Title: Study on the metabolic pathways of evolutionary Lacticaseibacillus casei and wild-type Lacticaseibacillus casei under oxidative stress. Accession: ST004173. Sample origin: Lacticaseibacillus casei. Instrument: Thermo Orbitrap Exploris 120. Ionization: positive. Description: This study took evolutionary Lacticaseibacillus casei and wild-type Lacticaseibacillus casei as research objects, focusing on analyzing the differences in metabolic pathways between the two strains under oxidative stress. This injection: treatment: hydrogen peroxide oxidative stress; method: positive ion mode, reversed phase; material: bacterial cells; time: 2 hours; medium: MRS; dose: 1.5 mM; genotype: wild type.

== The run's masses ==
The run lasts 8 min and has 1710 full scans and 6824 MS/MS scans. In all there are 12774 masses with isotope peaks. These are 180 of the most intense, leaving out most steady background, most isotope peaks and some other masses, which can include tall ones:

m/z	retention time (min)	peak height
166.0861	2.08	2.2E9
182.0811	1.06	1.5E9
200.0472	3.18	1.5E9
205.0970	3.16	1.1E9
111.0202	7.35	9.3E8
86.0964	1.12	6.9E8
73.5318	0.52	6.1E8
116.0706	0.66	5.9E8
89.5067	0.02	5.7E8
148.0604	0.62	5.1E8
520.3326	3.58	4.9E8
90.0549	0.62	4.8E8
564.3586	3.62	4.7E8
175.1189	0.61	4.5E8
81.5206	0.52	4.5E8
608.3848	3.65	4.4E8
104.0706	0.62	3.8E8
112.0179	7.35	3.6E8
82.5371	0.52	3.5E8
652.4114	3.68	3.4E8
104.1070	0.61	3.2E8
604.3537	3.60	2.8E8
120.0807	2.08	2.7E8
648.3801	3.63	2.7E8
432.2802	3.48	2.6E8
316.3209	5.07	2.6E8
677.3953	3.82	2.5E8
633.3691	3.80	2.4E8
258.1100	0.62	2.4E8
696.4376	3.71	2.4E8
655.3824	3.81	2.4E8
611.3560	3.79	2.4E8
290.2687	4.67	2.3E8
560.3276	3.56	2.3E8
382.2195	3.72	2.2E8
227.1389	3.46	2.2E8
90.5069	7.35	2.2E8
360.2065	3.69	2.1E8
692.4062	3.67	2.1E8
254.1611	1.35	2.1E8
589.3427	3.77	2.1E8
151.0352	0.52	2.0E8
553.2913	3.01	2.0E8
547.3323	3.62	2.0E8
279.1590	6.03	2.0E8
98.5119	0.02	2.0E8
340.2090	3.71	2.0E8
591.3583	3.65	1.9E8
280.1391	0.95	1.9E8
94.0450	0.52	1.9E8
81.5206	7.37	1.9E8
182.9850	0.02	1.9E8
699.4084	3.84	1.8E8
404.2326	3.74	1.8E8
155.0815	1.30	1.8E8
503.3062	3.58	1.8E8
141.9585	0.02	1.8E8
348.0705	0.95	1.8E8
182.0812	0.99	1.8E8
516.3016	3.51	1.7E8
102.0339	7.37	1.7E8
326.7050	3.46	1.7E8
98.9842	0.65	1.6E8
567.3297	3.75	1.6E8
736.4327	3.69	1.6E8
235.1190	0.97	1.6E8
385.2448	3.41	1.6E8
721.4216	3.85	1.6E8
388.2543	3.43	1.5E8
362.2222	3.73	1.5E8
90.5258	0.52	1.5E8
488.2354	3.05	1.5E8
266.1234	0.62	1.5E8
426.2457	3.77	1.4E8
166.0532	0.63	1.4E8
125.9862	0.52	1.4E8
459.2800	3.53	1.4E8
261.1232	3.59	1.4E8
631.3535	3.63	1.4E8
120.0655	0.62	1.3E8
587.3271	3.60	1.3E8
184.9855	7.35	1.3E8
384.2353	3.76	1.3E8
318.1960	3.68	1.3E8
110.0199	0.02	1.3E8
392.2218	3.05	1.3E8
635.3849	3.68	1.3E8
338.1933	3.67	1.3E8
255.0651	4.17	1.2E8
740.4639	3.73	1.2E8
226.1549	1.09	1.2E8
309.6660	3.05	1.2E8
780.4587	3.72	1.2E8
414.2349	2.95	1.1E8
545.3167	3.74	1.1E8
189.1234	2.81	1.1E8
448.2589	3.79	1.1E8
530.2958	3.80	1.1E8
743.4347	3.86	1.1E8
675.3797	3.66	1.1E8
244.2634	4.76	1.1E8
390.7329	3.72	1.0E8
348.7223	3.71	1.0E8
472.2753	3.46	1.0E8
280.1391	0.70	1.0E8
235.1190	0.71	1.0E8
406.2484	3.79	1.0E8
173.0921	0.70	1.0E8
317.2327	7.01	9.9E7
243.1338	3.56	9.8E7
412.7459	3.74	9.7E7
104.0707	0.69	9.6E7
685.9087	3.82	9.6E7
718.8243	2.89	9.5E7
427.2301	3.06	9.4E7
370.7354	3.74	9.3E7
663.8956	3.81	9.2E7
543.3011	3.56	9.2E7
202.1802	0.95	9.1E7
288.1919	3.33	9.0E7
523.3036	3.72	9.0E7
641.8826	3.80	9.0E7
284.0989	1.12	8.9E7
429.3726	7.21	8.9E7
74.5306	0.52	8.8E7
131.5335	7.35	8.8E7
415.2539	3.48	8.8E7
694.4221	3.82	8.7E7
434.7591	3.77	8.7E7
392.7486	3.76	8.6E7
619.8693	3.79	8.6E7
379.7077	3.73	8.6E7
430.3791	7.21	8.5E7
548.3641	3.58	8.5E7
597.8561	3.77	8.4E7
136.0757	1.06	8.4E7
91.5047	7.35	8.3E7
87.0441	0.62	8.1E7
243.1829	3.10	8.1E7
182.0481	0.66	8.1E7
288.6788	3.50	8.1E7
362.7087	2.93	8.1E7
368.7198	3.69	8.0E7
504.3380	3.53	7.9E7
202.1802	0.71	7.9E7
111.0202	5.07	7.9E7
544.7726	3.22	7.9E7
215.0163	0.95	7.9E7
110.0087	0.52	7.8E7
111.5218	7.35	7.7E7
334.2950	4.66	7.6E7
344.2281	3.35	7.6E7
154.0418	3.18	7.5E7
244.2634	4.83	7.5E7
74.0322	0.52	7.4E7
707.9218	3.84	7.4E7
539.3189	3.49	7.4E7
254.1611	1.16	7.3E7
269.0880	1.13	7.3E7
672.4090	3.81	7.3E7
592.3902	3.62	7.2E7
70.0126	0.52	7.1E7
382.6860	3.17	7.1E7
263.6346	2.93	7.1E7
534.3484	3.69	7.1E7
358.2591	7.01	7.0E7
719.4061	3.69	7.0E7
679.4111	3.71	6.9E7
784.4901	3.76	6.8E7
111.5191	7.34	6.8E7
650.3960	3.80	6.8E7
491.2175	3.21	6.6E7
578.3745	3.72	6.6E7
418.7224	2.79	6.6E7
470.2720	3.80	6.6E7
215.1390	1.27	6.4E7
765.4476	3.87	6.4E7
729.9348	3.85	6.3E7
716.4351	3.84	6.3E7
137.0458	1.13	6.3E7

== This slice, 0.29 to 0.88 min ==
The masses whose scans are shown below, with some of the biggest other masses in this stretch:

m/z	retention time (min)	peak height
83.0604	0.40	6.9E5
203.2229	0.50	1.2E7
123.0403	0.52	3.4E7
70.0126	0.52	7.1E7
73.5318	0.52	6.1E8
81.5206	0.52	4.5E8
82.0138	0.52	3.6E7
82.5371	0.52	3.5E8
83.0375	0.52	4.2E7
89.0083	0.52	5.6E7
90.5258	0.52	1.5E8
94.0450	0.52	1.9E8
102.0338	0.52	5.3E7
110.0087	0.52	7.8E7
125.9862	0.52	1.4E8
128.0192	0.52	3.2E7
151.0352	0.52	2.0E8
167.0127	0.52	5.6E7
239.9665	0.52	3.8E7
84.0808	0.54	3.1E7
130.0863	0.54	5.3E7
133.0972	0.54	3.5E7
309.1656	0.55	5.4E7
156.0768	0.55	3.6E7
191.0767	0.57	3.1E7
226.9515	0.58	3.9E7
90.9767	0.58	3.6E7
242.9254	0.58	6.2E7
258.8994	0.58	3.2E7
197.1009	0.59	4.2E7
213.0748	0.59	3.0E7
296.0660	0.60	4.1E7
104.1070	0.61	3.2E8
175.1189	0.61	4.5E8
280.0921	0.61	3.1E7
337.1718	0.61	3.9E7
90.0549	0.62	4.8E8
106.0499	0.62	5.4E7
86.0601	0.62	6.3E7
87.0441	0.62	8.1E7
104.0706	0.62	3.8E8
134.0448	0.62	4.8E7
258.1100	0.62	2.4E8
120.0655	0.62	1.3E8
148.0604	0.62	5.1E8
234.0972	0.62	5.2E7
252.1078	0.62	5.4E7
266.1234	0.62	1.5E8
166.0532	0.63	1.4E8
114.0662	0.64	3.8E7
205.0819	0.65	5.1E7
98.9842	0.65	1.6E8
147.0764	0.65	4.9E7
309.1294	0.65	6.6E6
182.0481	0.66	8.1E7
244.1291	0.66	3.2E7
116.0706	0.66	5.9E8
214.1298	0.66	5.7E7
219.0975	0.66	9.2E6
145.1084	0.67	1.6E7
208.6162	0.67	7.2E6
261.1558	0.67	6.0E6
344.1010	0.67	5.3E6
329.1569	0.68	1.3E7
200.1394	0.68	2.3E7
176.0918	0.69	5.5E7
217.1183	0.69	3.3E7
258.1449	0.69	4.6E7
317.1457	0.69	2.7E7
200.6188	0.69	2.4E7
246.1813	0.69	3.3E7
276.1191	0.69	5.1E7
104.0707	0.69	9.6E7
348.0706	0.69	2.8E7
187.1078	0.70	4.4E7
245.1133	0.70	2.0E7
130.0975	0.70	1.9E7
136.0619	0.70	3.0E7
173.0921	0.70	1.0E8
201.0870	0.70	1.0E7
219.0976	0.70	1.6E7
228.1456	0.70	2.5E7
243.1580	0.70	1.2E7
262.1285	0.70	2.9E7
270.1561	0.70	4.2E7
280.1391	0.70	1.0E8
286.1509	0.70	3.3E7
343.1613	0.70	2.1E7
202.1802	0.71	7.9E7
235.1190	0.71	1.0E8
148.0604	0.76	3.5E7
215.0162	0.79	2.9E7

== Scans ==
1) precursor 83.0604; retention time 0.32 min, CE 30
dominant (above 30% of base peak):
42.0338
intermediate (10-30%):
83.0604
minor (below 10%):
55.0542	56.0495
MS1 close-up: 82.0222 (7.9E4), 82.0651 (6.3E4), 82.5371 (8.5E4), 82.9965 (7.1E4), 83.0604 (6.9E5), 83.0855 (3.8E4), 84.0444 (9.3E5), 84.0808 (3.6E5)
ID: The ion is C4H7N2+. Confidence 1.00.
Assigned peaks:
83.0604 C4H7N2+ precursor
42.0338 C2H4N+ loss of C2H3N

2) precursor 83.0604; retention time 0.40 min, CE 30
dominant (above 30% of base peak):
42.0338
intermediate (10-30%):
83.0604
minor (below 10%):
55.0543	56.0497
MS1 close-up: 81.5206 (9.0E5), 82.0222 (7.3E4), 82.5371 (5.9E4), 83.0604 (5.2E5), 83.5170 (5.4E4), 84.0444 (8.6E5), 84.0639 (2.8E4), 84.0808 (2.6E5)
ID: The ion is C4H7N2+. Confidence 0.99.
Assigned peaks:
83.0604 C4H7N2+ precursor
42.0338 C2H4N+ loss of C2H3N

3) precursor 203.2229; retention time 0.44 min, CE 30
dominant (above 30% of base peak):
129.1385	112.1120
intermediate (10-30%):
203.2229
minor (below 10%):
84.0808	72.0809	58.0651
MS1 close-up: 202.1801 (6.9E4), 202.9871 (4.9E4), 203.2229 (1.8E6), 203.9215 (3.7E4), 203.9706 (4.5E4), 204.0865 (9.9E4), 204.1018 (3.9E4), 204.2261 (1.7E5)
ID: [M+H]+, C10H26N4, NCCCNCCCCNCCCN, Spermine [level 2]. Class: Organic nitrogen compounds / Organonitrogen compounds.
Assigned peaks:
203.2229 C10H27N4+ precursor
129.1385 C7H17N2+ (piece *CCCCNCCCN)
84.0808 C5H10N+
72.0809 C4H10N+
58.0651 C3H8N+

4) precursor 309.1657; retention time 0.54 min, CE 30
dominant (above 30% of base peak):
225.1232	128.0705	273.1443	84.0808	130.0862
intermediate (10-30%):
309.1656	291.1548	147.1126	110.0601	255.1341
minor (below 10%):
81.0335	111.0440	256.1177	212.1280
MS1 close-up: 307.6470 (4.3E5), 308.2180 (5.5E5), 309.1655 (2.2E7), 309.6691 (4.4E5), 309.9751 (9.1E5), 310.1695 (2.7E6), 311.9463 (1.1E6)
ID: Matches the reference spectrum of fructosyl-lysine. Formula C12H24N2O7, ion [M+H]+, structure NC(CCCCNCC(=O)C(O)C(O)C(O)CO)C(=O)O. (Organic acids and derivatives / Carboxylic acids and derivatives).
Assigned peaks:
309.1656 C12H25N2O7+ precursor
291.1548 C12H23N2O6+ loss of H2O
273.1443 C12H21N2O5+ loss of 2 H2O
256.1177 C12H18NO5+ loss of 2 H2O + NH3
255.1341 C12H19N2O4+ loss of 3 H2O
225.1232 C11H17N2O3+
212.1280 C11H18NO3+
147.1126 C6H15N2O2+ (piece *NCCCCC(N)C(=O)O)
130.0862 C6H12NO2+ (piece *CCCCC(N)C(=O)O)
128.0705 C6H10NO2+
111.0440 C6H7O2+
110.0601 C6H8NO+
84.0808 C5H10N+
81.0335 C5H5O+

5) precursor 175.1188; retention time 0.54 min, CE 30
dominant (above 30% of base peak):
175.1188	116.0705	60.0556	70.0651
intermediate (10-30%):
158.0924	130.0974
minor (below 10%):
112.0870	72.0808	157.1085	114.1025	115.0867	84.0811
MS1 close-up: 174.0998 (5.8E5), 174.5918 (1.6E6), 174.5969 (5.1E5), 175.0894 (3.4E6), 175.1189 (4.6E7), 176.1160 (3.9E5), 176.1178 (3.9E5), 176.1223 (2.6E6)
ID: Arginine, C6H14N4O2, [M+H]+, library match (level 2). SMILES N=C(N)NCCCC(N)C(=O)O. Belongs to Organic acids and derivatives > Carboxylic acids and derivatives.
Assigned peaks:
175.1188 C6H15N4O2+ precursor
158.0924 C6H12N3O2+ loss of NH3
157.1085 C6H13N4O+ loss of H2O
130.0974 C5H12N3O+ loss of CH3NO
116.0705 C5H10NO2+ (piece *CCCC(N)C(=O)O)
115.0867 C5H11N2O+ loss of CH4N2O
114.1025 C5H12N3+ loss of CH3NO2
112.0870 C5H10N3+ loss of CH5NO2
72.0808 C4H10N+
70.0651 C4H8N+

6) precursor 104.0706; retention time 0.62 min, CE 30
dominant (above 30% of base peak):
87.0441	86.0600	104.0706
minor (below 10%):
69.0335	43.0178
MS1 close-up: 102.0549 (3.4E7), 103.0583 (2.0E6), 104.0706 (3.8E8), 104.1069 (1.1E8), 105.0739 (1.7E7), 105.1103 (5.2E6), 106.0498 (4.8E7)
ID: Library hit: gamma-Aminobutyric acid; C4H9NO2; [M+H]+; NCCCC(=O)O. The spectrum does not separate it from 3-aminoisobutanoic acid (CC(CN)C(=O)O). Belongs to Organic acids and derivatives > Carboxylic acids and derivatives.
Assigned peaks:
104.0706 C4H10NO2+ precursor
87.0441 C4H7O2+ loss of NH3
86.0600 C4H8NO+ loss of H2O
69.0335 C4H5O+ loss of H2O + NH3

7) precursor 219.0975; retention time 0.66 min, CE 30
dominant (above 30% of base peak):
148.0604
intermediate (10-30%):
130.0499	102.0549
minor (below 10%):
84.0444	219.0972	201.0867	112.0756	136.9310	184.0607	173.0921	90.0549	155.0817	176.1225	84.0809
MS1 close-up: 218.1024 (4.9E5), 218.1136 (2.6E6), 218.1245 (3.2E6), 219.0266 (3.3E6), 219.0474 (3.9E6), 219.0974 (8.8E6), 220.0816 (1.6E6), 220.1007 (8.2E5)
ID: [M+H]+ of C8H14N2O5; probably Alanine glutamate, CC(N)C(=O)NC(CCC(=O)O)C(=O)O or a near isomer. Confidence 0.80. Class: Carboxylic acids and derivatives.
Assigned peaks:
219.0972 C8H15N2O5+ precursor
201.0867 C8H13N2O4+ loss of H2O
184.0607 C8H10NO4+ loss of H2O + NH3
173.0921 C7H13N2O3+ loss of CH2O2
148.0604 C5H10NO4+ loss of C3H5NO
130.0499 C5H8NO3+ loss of C3H7NO2
112.0756 C6H10NO+
102.0549 C4H8NO2+
90.0549 C3H8NO2+
84.0444 C4H6NO+

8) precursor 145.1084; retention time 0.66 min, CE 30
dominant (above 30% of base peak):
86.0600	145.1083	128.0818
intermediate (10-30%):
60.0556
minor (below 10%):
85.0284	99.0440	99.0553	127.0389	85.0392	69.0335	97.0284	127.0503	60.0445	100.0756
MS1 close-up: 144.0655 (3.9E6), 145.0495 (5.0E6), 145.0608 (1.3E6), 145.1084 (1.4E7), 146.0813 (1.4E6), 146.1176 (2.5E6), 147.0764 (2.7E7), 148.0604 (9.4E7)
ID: Likely 4-guanidinobutanamide, NC(=O)CCCN=C(N)N (C5H12N4O, [M+H]+). Confidence 0.80.
Structure candidates for C5H12N4O [M+H]+, most likely first:
80% 4-guanidinobutanamide, NC(=O)CCCN=C(N)N
20% other
Assigned peaks:
145.1083 C5H13N4O+ precursor
128.0818 C5H10N3O+ loss of NH3
86.0600 C4H8NO+ (piece *CCCC(N)=O)

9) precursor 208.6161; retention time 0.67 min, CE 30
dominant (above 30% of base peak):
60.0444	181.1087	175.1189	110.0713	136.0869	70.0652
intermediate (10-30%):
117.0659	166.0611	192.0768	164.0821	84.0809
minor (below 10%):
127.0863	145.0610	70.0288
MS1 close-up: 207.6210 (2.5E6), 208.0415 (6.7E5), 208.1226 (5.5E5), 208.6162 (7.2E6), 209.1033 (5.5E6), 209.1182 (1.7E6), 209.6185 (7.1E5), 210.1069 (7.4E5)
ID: No confident match or formula. The spectrum may be mixed.

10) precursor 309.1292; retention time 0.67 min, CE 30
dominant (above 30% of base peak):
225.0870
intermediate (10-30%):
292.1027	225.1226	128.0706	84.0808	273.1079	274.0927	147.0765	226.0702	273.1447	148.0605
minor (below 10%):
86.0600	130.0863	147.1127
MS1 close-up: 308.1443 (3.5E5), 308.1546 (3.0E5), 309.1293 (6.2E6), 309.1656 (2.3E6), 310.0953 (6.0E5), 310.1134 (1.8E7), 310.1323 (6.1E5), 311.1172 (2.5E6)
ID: C11H21N2O8+; most likely C11H20N2O8 as [M+H]+. No structure assigned. Confidence 0.98. Class: Carboxylic acids and derivatives.
Assigned peaks:
292.1027 C11H18NO8+ loss of NH3
274.0927 C11H16NO7+ loss of H2O + NH3
273.1079 C11H17N2O6+ loss of 2 H2O
226.0702 C10H12NO5+
225.0870 C10H13N2O4+
148.0605 C5H10NO4+
147.1127 C6H15N2O2+
147.0765 C5H11N2O3+
130.0863 C6H12NO2+
128.0706 C6H10NO2+
86.0600 C4H8NO+
84.0808 C5H10N+

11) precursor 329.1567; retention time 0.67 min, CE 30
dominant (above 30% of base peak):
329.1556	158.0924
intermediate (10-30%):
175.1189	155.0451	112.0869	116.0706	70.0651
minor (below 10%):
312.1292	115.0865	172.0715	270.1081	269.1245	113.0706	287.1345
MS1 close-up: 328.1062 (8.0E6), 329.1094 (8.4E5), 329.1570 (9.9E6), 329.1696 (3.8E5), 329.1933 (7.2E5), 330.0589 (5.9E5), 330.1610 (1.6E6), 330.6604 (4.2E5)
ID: C12H21N6O5+; most likely C12H20N6O5 as [M+H]+. No structure assigned. Confidence 0.93.
Assigned peaks:
329.1556 C12H21N6O5+ precursor
312.1292 C12H18N5O5+ loss of NH3
287.1345 C11H19N4O5+ loss of CH2N2
270.1081 C11H16N3O5+ loss of CH5N3
269.1245 C11H17N4O4+ loss of CH4N2O
175.1189 C6H15N4O2+
172.0715 C6H10N3O3+
158.0924 C6H12N3O2+
155.0451 C6H7N2O3+
116.0706 C5H10NO2+
115.0865 C5H11N2O+
113.0706 C5H9N2O+
112.0869 C5H10N3+
70.0651 C4H8N+

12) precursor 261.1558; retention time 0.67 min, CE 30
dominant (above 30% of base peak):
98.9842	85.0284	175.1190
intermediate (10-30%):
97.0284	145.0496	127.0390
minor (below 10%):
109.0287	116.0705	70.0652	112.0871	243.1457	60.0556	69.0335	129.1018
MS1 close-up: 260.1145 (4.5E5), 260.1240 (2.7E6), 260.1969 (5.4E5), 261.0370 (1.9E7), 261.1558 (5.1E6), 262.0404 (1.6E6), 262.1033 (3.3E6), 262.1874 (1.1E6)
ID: Low-mass fragments fit 116.0705 C5H10NO2+, 109.0287 C6H5O2+, 97.0284 C5H5O2+, 85.0284 C4H5O2+. The spectrum may be mixed.

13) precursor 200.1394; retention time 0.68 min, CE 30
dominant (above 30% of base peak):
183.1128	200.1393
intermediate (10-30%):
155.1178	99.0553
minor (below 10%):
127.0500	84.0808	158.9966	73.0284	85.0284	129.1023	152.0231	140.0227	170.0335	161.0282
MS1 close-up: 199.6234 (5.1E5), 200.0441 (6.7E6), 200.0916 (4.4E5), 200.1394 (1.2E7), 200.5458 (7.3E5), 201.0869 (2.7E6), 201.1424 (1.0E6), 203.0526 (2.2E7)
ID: The ion is C9H18N3O2+. Confidence 1.00.
Structure candidates for C9H17N3O2 [M+H]+, most likely first:
42% 3-(4-aminobutyl)-6-methylpiperazine-2,5-dione, CC1NC(=O)C(CCCCN)NC1=O
58% other
Assigned peaks:
200.1393 C9H18N3O2+ precursor
183.1128 C9H15N2O2+ loss of NH3
155.1178 C8H15N2O+ loss of CH3NO
127.0500 C5H7N2O2+ loss of C4H11N
99.0553 C4H7N2O+
85.0284 C4H5O2+
84.0808 C5H10N+
73.0284 C3H5O2+

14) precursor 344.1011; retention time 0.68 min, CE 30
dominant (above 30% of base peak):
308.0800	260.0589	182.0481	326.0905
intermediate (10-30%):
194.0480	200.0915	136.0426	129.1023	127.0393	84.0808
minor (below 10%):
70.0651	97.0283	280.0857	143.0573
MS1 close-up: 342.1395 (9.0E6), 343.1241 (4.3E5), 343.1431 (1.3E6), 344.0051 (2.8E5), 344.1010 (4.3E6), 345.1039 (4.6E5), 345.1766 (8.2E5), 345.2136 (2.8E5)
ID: Precursor loses H2O to 326.0905, 2 H2O to 308.0800, C6H10O5 to 182.0481. Ranked ion formulas (unconfirmed): C11H22NO9S+ 0.58. If right, neutral C11H21NO9S, [M+H]+. Under C11H22NO9S+: fragments: 326.0905 C11H20NO8S+, 308.0800 C11H18NO7S+, 280.0857 C10H18NO6S+, 260.0589 C10H14NO5S+, 200.0915 C9H14NO4+, 194.0480 C6H12NO4S+, 182.0481 C5H12NO4S+, 136.0426 C4H10NO2S+, 127.0393 C6H7O3+, 97.0283 C5H5O2+, 84.0808 C5H10N+, 70.0651 C4H8N+.

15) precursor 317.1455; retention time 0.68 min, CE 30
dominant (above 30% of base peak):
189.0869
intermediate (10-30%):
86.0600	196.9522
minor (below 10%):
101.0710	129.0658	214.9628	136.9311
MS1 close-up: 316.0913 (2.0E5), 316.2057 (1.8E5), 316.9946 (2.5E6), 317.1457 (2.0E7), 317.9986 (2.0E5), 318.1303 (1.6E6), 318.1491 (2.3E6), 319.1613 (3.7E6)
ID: C12H21N4O6+; most likely C12H20N4O6 as [M+H]+. No structure assigned. Confidence 0.99. Class: Carboxylic acids and derivatives.
Structure candidates for C12H20N4O6 [M+H]+, most likely first:
16% CC(NC(=O)CN)C(=O)N1CC(O)CC1C(=O)NCC(=O)O (in silico)
84% other
Assigned peaks:
189.0869 C7H13N2O4+
129.0658 C5H9N2O2+
101.0710 C4H9N2O+
86.0600 C4H8NO+

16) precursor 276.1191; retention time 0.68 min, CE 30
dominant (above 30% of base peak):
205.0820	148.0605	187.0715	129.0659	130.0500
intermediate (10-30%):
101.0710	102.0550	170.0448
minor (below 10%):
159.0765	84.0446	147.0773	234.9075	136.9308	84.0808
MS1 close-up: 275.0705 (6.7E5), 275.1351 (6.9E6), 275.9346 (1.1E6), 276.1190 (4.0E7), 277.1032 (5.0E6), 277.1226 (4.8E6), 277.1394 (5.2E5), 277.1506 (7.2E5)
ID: [M+H]+ of C10H17N3O6; a weak lead is Ala-Gly-Glu, CC(N)C(=O)NCC(=O)NC(CCC(=O)O)C(=O)O or something close to it. Confidence 0.55.
Assigned peaks:
205.0820 C7H13N2O5+ loss of C3H5NO
187.0715 C7H11N2O4+ loss of C3H7NO2
170.0448 C7H8NO4+
159.0765 C6H11N2O3+
148.0605 C5H10NO4+
130.0500 C5H8NO3+
129.0659 C5H9N2O2+
102.0550 C4H8NO2+
101.0710 C4H9N2O+
84.0446 C4H6NO+

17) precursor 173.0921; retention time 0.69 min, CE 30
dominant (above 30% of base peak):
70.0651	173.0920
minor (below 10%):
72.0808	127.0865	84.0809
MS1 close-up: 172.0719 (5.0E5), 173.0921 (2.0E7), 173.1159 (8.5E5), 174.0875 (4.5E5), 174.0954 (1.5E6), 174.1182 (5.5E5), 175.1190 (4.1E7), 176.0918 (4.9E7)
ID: The ion is C7H13N2O3+. May be an in-source fragment. Confidence 1.00.
Assigned peaks:
173.0920 C7H13N2O3+ precursor
72.0808 C4H10N+
70.0651 C4H8N+

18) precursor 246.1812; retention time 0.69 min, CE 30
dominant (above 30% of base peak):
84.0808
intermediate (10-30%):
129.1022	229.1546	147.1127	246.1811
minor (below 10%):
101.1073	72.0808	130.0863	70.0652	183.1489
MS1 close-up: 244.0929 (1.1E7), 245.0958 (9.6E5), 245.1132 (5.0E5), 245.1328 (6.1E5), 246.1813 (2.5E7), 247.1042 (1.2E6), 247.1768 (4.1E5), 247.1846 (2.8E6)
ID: C11H24N3O3+; most likely C11H23N3O3 as [M+H]+. No structure assigned. Confidence 0.99. Class: Carboxylic acids and derivatives.
Assigned peaks:
246.1811 C11H24N3O3+ precursor
229.1546 C11H21N2O3+ loss of NH3
147.1127 C6H15N2O2+ loss of C5H9NO
129.1022 C6H13N2O+
101.1073 C5H13N2+
84.0808 C5H10N+
72.0808 C4H10N+

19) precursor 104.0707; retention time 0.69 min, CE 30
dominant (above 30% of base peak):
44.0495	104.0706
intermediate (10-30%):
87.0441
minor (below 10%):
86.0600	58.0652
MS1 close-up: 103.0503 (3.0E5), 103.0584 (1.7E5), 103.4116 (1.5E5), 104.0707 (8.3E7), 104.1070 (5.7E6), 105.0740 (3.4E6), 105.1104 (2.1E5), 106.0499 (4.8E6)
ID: Tentatively 3-Aminobutanoic acid, CC(N)CC(=O)O (C4H9NO2, [M+H]+). Confidence 0.63.
Structure candidates for C4H9NO2 [M+H]+, most likely first:
63% 3-Aminobutanoic acid, CC(N)CC(=O)O
37% other
Assigned peaks:
104.0706 C4H10NO2+ precursor
87.0441 C4H7O2+ loss of NH3
86.0600 C4H8NO+ loss of H2O
44.0495 C2H6N+ loss of C2H4O2

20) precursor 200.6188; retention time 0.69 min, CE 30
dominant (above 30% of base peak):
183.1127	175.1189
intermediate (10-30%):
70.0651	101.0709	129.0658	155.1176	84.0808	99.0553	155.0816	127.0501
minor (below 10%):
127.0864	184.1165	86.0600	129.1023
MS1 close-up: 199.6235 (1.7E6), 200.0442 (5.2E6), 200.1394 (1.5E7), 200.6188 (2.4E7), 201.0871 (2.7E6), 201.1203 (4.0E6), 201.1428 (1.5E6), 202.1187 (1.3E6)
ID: Likely multiply charged ion. Another ion of the same compound would help confirm this. Confidence 0.90. The spectrum may be mixed.

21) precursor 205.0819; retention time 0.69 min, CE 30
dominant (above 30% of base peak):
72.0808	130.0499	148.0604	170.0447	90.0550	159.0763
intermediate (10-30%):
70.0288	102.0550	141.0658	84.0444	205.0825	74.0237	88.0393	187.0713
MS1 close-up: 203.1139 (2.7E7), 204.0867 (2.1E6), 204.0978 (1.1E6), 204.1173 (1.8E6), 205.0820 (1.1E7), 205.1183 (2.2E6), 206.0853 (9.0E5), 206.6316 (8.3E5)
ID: The ion is C7H13N2O5+. Confidence 1.00. Class: Carboxylic acids and derivatives.
Assigned peaks:
205.0825 C7H13N2O5+ precursor
187.0713 C7H11N2O4+ loss of H2O
170.0447 C7H8NO4+ loss of H2O + NH3
159.0763 C6H11N2O3+ loss of CH2O2
148.0604 C5H10NO4+ loss of C2H3NO
141.0658 C6H9N2O2+ loss of CH2O2 + H2O
130.0499 C5H8NO3+ loss of C2H5NO2
102.0550 C4H8NO2+
90.0550 C3H8NO2+
88.0393 C3H6NO2+
84.0444 C4H6NO+
74.0237 C2H4NO2+
72.0808 C4H10N+
70.0288 C3H4NO+

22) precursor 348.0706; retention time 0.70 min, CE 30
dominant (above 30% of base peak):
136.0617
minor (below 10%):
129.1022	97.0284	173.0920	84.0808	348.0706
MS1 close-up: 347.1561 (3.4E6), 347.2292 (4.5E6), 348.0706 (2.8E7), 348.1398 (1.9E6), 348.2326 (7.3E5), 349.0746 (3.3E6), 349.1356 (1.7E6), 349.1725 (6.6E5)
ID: Likely adenosine 5'-monophosphate, Nc1ncnc2c1ncn2C1OC(COP(=O)(O)O)C(O)C1O (C10H14N5O7P, [M+H]+). Confidence 0.81. Class: Purine nucleotides.
Structure candidates for C10H14N5O7P [M+H]+, most likely first:
81% adenosine 5'-monophosphate, Nc1ncnc2c1ncn2C1OC(COP(=O)(O)O)C(O)C1O
19% other
Assigned peaks:
348.0706 C10H15N5O7P+ precursor
136.0617 C5H6N5+ protonated adenine
129.1022 C6H13N2O+

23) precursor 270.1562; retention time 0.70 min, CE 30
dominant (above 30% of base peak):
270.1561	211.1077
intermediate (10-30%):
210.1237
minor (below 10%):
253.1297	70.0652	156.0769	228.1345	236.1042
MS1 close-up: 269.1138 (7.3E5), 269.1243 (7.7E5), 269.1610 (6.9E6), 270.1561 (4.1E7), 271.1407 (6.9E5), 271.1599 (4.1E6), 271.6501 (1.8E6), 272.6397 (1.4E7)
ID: C11H20N5O3+; most likely C11H19N5O3 as [M+H]+. No structure assigned. Confidence 0.98. Class: Carboxylic acids and derivatives.
Assigned peaks:
270.1561 C11H20N5O3+ precursor
253.1297 C11H17N4O3+ loss of NH3
211.1077 C10H15N2O3+ loss of CH5N3
210.1237 C10H16N3O2+ loss of CH4N2O

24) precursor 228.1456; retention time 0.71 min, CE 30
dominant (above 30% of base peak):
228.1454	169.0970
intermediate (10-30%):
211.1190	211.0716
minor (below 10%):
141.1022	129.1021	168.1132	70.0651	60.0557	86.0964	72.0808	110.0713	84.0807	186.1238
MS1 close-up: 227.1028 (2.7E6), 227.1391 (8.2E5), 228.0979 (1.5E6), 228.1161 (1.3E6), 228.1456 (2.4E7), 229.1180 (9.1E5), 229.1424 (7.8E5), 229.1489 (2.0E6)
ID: C9H18N5O2+; most likely C9H17N5O2 as [M+H]+. No structure assigned. Confidence 0.92. Class: Carboxylic acids and derivatives.
Structure candidates for C9H17N5O2 [M+H]+, most likely first:
13% CC1NC(=O)C(CCCNC(=N)N)NC1=O (in silico)
87% other
Assigned peaks:
228.1454 C9H18N5O2+ precursor
211.1190 C9H15N4O2+ loss of NH3
169.0970 C8H13N2O2+ loss of CH5N3
168.1132 C8H14N3O+ loss of CH4N2O
141.1022 C7H13N2O+ loss of C2H5N3O
129.1021 C6H13N2O+ loss of C3H5N3O
70.0651 C4H8N+

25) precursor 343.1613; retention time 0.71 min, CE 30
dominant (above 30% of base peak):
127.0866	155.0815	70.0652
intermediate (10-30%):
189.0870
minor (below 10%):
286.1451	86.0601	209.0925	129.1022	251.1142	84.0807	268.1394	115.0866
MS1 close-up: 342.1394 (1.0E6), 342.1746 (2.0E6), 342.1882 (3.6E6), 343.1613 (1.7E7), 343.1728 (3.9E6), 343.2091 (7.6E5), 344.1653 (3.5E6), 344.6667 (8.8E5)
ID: C14H23N4O6+; most likely C14H22N4O6 as [M+H]+. No structure assigned. Confidence 0.99. Class: Carboxylic acids and derivatives.
Structure candidates for C14H22N4O6 [M+H]+, most likely first:
20% NCC(=O)N1CCCC1C(=O)N1CC(O)CC1C(=O)NCC(=O)O (in silico)
80% other
Assigned peaks:
209.0925 C10H13N2O3+
189.0870 C7H13N2O4+
155.0815 C7H11N2O2+
127.0866 C6H11N2O+
86.0601 C4H8NO+
70.0652 C4H8N+

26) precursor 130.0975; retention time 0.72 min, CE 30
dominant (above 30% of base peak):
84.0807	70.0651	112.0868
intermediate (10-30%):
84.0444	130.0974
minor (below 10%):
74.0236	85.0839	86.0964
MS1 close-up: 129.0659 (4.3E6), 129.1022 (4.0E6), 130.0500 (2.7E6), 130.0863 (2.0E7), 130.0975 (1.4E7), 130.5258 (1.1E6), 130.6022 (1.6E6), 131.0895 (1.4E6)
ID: The ion is C5H12N3O+. May be an in-source fragment. Confidence 1.00. The spectrum may be mixed.
Assigned peaks:
130.0974 C5H12N3O+ precursor
112.0868 C5H10N3+ loss of H2O
84.0444 C4H6NO+ loss of CH6N2
70.0651 C4H8N+ loss of CH4N2O

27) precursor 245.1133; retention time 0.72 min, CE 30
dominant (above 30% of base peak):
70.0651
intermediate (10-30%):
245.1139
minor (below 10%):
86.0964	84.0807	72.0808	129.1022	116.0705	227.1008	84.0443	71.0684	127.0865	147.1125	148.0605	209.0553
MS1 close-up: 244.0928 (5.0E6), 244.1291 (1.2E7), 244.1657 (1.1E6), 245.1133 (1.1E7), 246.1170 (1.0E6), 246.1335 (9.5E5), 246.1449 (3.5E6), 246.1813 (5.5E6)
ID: [M+H]+ of C10H16N2O5; a weak lead is Prolylglutamic acid, O=C(O)CCC(NC(=O)C1CCCN1)C(=O)O or something close to it. Confidence 0.62. Class: Carboxylic acids and derivatives.
Assigned peaks:
245.1139 C10H17N2O5+ precursor
129.1022 C6H13N2O+
116.0705 C5H10NO2+
86.0964 C5H12N+
84.0807 C5H10N+
84.0443 C4H6NO+
72.0808 C4H10N+
70.0651 C4H8N+

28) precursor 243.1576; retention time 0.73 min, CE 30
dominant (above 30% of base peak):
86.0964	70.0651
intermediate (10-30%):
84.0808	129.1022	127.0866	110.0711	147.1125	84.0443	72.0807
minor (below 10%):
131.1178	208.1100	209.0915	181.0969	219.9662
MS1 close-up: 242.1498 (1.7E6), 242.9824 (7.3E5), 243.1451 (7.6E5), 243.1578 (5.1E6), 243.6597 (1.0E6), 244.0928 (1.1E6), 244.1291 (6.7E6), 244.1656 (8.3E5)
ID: Low-mass fragments fit 110.0711 C5H8N3+, 86.0964 C5H12N+, 84.0808 C5H10N+, 72.0807 C4H10N+, 70.0651 C4H8N+.

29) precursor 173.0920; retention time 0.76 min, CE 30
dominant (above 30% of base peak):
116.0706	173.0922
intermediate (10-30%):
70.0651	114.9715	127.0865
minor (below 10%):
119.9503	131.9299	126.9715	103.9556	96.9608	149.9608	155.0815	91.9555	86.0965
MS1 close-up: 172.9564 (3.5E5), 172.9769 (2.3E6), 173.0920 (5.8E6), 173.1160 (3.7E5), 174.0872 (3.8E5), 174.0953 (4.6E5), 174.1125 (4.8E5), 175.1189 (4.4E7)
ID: The ion is C7H13N2O3+. Confidence 1.00. Class: Carboxylic acids and derivatives. May be an in-source fragment.
Assigned peaks:
173.0922 C7H13N2O3+ precursor
127.0865 C6H11N2O+ loss of CH2O2
116.0706 C5H10NO2+ loss of C2H3NO
70.0651 C4H8N+

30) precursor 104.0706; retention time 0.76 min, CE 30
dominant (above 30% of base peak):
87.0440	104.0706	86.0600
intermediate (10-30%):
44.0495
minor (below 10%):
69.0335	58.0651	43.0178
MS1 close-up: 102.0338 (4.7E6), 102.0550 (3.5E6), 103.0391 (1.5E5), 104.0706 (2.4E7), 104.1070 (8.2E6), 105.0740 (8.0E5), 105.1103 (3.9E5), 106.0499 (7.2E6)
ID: C4H10NO2+; most likely C4H9NO2 as [M+H]+. No structure assigned. Confidence 0.97.
Structure candidates for C4H9NO2 [M+H]+, most likely first:
21% gamma-Aminobutyric acid, NCCCC(=O)O
79% other
Assigned peaks:
104.0706 C4H10NO2+ precursor
87.0440 C4H7O2+ loss of NH3
86.0600 C4H8NO+ loss of H2O
69.0335 C4H5O+ loss of H2O + NH3
58.0651 C3H8N+ loss of CH2O2
44.0495 C2H6N+ loss of C2H4O2

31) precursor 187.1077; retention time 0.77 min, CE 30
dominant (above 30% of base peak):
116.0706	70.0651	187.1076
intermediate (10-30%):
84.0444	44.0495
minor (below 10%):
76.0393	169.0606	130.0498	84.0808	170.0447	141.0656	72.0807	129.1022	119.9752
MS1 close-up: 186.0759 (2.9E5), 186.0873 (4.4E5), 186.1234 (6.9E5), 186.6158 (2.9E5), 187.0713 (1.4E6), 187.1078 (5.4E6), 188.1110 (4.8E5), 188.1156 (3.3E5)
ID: The ion is C8H15N2O3+. Confidence 1.00. Class: Carboxylic acids and derivatives.
Assigned peaks:
187.1076 C8H15N2O3+ precursor
130.0498 C5H8NO3+ loss of C3H7N
116.0706 C5H10NO2+ loss of C3H5NO
84.0808 C5H10N+
84.0444 C4H6NO+
76.0393 C2H6NO2+
70.0651 C4H8N+
44.0495 C2H6N+

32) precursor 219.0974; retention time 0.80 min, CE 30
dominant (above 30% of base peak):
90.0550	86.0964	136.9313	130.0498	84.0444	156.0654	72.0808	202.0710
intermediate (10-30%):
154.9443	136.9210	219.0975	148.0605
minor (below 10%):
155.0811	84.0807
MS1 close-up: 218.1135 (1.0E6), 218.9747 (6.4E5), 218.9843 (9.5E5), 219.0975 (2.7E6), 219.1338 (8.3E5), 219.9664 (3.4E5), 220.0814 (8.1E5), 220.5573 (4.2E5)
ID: C8H15N2O5+; most likely C8H14N2O5 as [M+H]+. No structure assigned. Confidence 0.97. Class: Carboxylic acids and derivatives.
Structure candidates for C8H14N2O5 [M+H]+, most likely first:
19% CC(NC(=O)CCC(N)C(=O)O)C(=O)O
81% other
Assigned peaks:
219.0975 C8H15N2O5+ precursor
202.0710 C8H12NO5+ loss of NH3
156.0654 C7H10NO3+ loss of CH5NO2
155.0811 C7H11N2O2+ loss of CH2O2 + H2O
148.0605 C5H10NO4+ loss of C3H5NO
130.0498 C5H8NO3+ loss of C3H7NO2
90.0550 C3H8NO2+
86.0964 C5H12N+
84.0807 C5H10N+
84.0444 C4H6NO+
72.0808 C4H10N+

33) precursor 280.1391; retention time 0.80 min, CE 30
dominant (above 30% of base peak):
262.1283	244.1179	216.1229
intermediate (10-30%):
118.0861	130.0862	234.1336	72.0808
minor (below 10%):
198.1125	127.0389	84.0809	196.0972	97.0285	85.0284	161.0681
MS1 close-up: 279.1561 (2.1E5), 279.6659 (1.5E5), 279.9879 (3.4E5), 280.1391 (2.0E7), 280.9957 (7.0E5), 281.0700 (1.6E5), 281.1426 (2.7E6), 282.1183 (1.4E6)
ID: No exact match. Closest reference: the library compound, CC(C)CC(NC(C=O)C(O)C(O)C(O)CO)C(=O)O ([M+H]+ 294.1547), shifted by -14.0157 (-CH2). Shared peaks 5, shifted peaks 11. Ion C11H22NO7+, neutral C11H21NO7. Likely change: one CH2 fewer (demethylated form or lower homolog). The formula is firmer than the structure.
Assigned peaks:
262.1283 C11H20NO6+ loss of H2O
244.1179 C11H18NO5+ loss of 2 H2O
234.1336 C10H20NO5+ loss of CH2O2
216.1229 C10H18NO4+ loss of CH2O2 + H2O
198.1125 C10H16NO3+
196.0972 C10H14NO3+
127.0389 C6H7O3+
118.0861 C5H12NO2+
97.0285 C5H5O2+
85.0284 C4H5O2+
72.0808 C4H10N+

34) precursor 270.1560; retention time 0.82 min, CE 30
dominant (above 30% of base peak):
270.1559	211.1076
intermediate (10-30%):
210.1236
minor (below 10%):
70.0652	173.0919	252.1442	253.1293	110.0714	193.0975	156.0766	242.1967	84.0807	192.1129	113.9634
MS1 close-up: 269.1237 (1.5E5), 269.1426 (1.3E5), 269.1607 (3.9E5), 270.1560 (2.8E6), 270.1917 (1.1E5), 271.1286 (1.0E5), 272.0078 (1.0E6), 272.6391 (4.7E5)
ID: C11H20N5O3+; most likely C11H19N5O3 as [M+H]+. No structure assigned. Confidence 0.96. Class: Carboxylic acids and derivatives.
Assigned peaks:
270.1559 C11H20N5O3+ precursor
253.1293 C11H17N4O3+ loss of NH3
211.1076 C10H15N2O3+ loss of CH5N3
210.1236 C10H16N3O2+ loss of CH4N2O
193.0975 C10H13N2O2+ loss of CH7N3O
173.0919 C7H13N2O3+ loss of C4H7N3
156.0766 C6H10N3O2+
110.0714 C5H8N3+
70.0652 C4H8N+

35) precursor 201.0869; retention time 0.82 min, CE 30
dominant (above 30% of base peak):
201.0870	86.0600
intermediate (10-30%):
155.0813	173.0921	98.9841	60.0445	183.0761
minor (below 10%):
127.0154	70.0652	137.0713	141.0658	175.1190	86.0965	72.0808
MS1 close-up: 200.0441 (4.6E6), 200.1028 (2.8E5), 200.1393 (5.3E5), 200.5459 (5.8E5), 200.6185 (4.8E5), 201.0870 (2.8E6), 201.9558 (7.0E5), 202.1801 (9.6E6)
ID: Comes out with scan 32, and together they fit one molecule, C8H14N2O5, as [M+H]+ there and [M+H-H2O]+ here. The ion is then C8H13N2O4+.
Structure candidates, most likely first:
27% O=C1C(CO)N=C(O)C2CC(O)CN12 as [M+H]+
4% 1-acetyl-3-(hydroxymethyl)-6-methylpiperazine-2,5-dione, CC(=O)N1C(=O)C(CO)NC(=O)C1C as [M+H]+
4% Serinyl-Hydroxyproline, NC(CO)C(=O)N1CC(O)CC1C(=O)O as [M+H-H2O]+
3% Hydroxyprolyl-Serine, O=C(O)C(CO)NC(=O)C1CC(O)CN1 as [M+H-H2O]+
62% other
Assigned peaks:
201.0870 C8H13N2O4+ precursor
183.0761 C8H11N2O3+ loss of H2O
173.0921 C7H13N2O3+ loss of CO
155.0813 C7H11N2O2+ loss of CH2O2
141.0658 C6H9N2O2+ loss of C2H4O2
137.0713 C7H9N2O+ loss of CH2O2 + H2O
86.0965 C5H12N+
86.0600 C4H8NO+
72.0808 C4H10N+
70.0652 C4H8N+
60.0445 C2H6NO+

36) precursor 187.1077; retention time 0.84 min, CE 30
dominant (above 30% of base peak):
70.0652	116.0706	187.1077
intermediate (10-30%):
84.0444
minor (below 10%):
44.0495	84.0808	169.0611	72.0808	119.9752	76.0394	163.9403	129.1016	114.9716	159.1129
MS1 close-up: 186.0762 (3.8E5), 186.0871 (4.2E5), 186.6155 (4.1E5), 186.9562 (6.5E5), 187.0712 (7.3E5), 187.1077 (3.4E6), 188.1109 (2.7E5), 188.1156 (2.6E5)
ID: The ion is C8H15N2O3+. Confidence 1.00. Class: Carboxylic acids and derivatives.
Assigned peaks:
187.1077 C8H15N2O3+ precursor
116.0706 C5H10NO2+ loss of C3H5NO
84.0808 C5H10N+
84.0444 C4H6NO+
76.0394 C2H6NO2+
72.0808 C4H10N+
70.0652 C4H8N+
44.0495 C2H6N+

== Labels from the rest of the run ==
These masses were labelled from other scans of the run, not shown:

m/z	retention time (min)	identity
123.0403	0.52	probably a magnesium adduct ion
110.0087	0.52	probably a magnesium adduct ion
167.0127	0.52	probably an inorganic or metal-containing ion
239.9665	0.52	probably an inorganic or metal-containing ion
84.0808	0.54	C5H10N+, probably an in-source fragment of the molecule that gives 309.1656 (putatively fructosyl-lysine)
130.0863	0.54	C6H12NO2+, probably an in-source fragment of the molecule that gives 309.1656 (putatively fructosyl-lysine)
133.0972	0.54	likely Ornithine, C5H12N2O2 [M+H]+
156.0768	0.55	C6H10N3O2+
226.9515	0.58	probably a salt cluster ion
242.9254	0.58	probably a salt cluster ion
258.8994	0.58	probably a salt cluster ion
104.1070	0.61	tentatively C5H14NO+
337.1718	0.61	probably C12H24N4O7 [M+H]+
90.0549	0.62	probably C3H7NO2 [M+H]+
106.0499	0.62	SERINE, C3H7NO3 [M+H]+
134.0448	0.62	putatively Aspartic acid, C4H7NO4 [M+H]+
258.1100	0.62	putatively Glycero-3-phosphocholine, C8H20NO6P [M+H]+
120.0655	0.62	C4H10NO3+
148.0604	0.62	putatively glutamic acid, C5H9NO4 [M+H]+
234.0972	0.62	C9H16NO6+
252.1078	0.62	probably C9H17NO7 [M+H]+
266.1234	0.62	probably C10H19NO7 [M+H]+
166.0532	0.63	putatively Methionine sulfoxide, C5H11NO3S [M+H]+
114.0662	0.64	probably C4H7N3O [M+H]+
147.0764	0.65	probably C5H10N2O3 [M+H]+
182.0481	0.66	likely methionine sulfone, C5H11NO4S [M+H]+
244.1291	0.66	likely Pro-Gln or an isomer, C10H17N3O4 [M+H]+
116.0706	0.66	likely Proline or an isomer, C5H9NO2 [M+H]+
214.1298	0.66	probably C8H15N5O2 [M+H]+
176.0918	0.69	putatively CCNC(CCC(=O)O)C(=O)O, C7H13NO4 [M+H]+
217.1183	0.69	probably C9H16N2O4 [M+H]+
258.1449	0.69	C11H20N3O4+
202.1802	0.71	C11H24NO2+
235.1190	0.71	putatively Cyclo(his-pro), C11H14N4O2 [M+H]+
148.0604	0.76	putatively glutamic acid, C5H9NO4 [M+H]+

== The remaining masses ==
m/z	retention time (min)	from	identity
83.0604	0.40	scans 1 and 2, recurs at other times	C4H7N2+ (perhaps background, or a peak's tail)
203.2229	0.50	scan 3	putatively Spermine, C10H26N4 [M+H]+
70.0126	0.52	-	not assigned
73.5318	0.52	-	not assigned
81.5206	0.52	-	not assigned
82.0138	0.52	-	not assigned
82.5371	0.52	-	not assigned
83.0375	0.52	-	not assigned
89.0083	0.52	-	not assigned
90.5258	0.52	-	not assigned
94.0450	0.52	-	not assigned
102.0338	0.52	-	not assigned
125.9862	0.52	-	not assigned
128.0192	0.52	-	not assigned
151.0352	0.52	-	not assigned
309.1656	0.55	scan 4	putatively fructosyl-lysine, C12H24N2O7 [M+H]+
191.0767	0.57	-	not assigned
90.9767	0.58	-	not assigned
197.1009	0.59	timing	probably [M+Na]+ of the molecule that gives 175.1189 (putatively Arginine)
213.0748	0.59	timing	probably [M+K]+ of the molecule that gives 175.1189 (putatively Arginine)
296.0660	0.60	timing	probably [M+K]+ of the molecule that gives 258.1100 (putatively Glycero-3-phosphocholine)
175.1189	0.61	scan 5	putatively Arginine, C6H14N4O2 [M+H]+
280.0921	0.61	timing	probably [M+Na]+ of the molecule that gives 258.1100 (putatively Glycero-3-phosphocholine)
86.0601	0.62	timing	probably [M+H-H2O]+ of the molecule that gives 104.0706 (putatively gamma-Aminobutyric acid or an isomer)
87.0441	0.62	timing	probably [M+H-NH3]+ of the molecule that gives 104.0706 (putatively gamma-Aminobutyric acid or an isomer)
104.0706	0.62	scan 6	putatively gamma-Aminobutyric acid or an isomer, C4H9NO2 [M+H]+
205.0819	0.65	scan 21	C7H13N2O5+
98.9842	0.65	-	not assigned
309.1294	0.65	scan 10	probably C11H20N2O8 [M+H]+
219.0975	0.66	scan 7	likely Alanine glutamate or an isomer, C8H14N2O5 [M+H]+
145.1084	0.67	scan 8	likely 4-guanidinobutanamide, C5H12N4O [M+H]+
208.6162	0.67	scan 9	not assigned
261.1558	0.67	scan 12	not assigned
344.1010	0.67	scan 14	not assigned
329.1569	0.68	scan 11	probably C12H20N6O5 [M+H]+
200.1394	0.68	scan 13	C9H18N3O2+
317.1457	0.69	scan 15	probably C12H20N4O6 [M+H]+
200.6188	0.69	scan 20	probably a multiply charged ion
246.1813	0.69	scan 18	probably C11H23N3O3 [M+H]+
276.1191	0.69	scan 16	tentatively Ala-Gly-Glu or an isomer, C10H17N3O6 [M+H]+
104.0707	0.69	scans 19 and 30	tentatively 3-Aminobutanoic acid, C4H9NO2 [M+H]+
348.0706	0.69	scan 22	likely adenosine 5'-monophosphate, C10H14N5O7P [M+H]+
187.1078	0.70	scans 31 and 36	C8H15N2O3+
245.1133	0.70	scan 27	tentatively Prolylglutamic acid or an isomer, C10H16N2O5 [M+H]+
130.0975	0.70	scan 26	C5H12N3O+ (the spectrum may be mixed)
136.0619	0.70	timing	probably an in-source fragment of the molecule that gives 348.0706 (likely adenosine 5'-monophosphate)
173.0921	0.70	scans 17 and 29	C7H13N2O3+
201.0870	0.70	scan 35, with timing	probably [M+H-H2O]+ of the molecule that gives 219.0976 (C8H14N2O5)
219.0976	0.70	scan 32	probably C8H14N2O5 [M+H]+
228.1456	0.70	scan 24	probably C9H17N5O2 [M+H]+
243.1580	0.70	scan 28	not assigned
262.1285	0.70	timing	probably [M+H-H2O]+ of the molecule that gives 280.1391 (C11H21NO7)
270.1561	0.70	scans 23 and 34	probably C11H19N5O3 [M+H]+
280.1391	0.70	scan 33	probably C11H21NO7 [M+H]+
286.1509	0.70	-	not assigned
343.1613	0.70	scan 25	probably C14H22N4O6 [M+H]+
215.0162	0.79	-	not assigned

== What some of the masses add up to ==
- At 0.55 min, 3 masses probably come from one molecule, putatively fructosyl-lysine (C12H24N2O7): 309.1656 [M+H]+, 84.0808 fragment and 130.0863 fragment.
- At 0.61 min, 3 masses probably come from one molecule, putatively Arginine (C6H14N4O2): 175.1189 [M+H]+, 197.1009 [M+Na]+ and 213.0748 [M+K]+.
- At 0.62 min, 3 masses probably come from one molecule, putatively gamma-Aminobutyric acid or an isomer (C4H9NO2): 104.0706 [M+H]+, 86.0601 [M+H-H2O]+ and 87.0441 [M+H-NH3]+.
- At 0.62 min, 3 masses probably come from one molecule, putatively Glycero-3-phosphocholine (C8H20NO6P): 258.1100 [M+H]+, 280.0921 [M+Na]+ and 296.0660 [M+K]+.
- At 0.69 min, 2 masses probably come from one molecule, likely adenosine 5'-monophosphate (C10H14N5O7P): 348.0706 [M+H]+ and 136.0619 fragment.
- At 0.70 min, 2 masses probably come from one molecule, C11H21NO7: 280.1391 [M+H]+ and 262.1285 [M+H-H2O]+.
- At 0.70 min, 2 masses probably come from one molecule, C8H14N2O5: 219.0976 [M+H]+ and 201.0870 [M+H-H2O]+.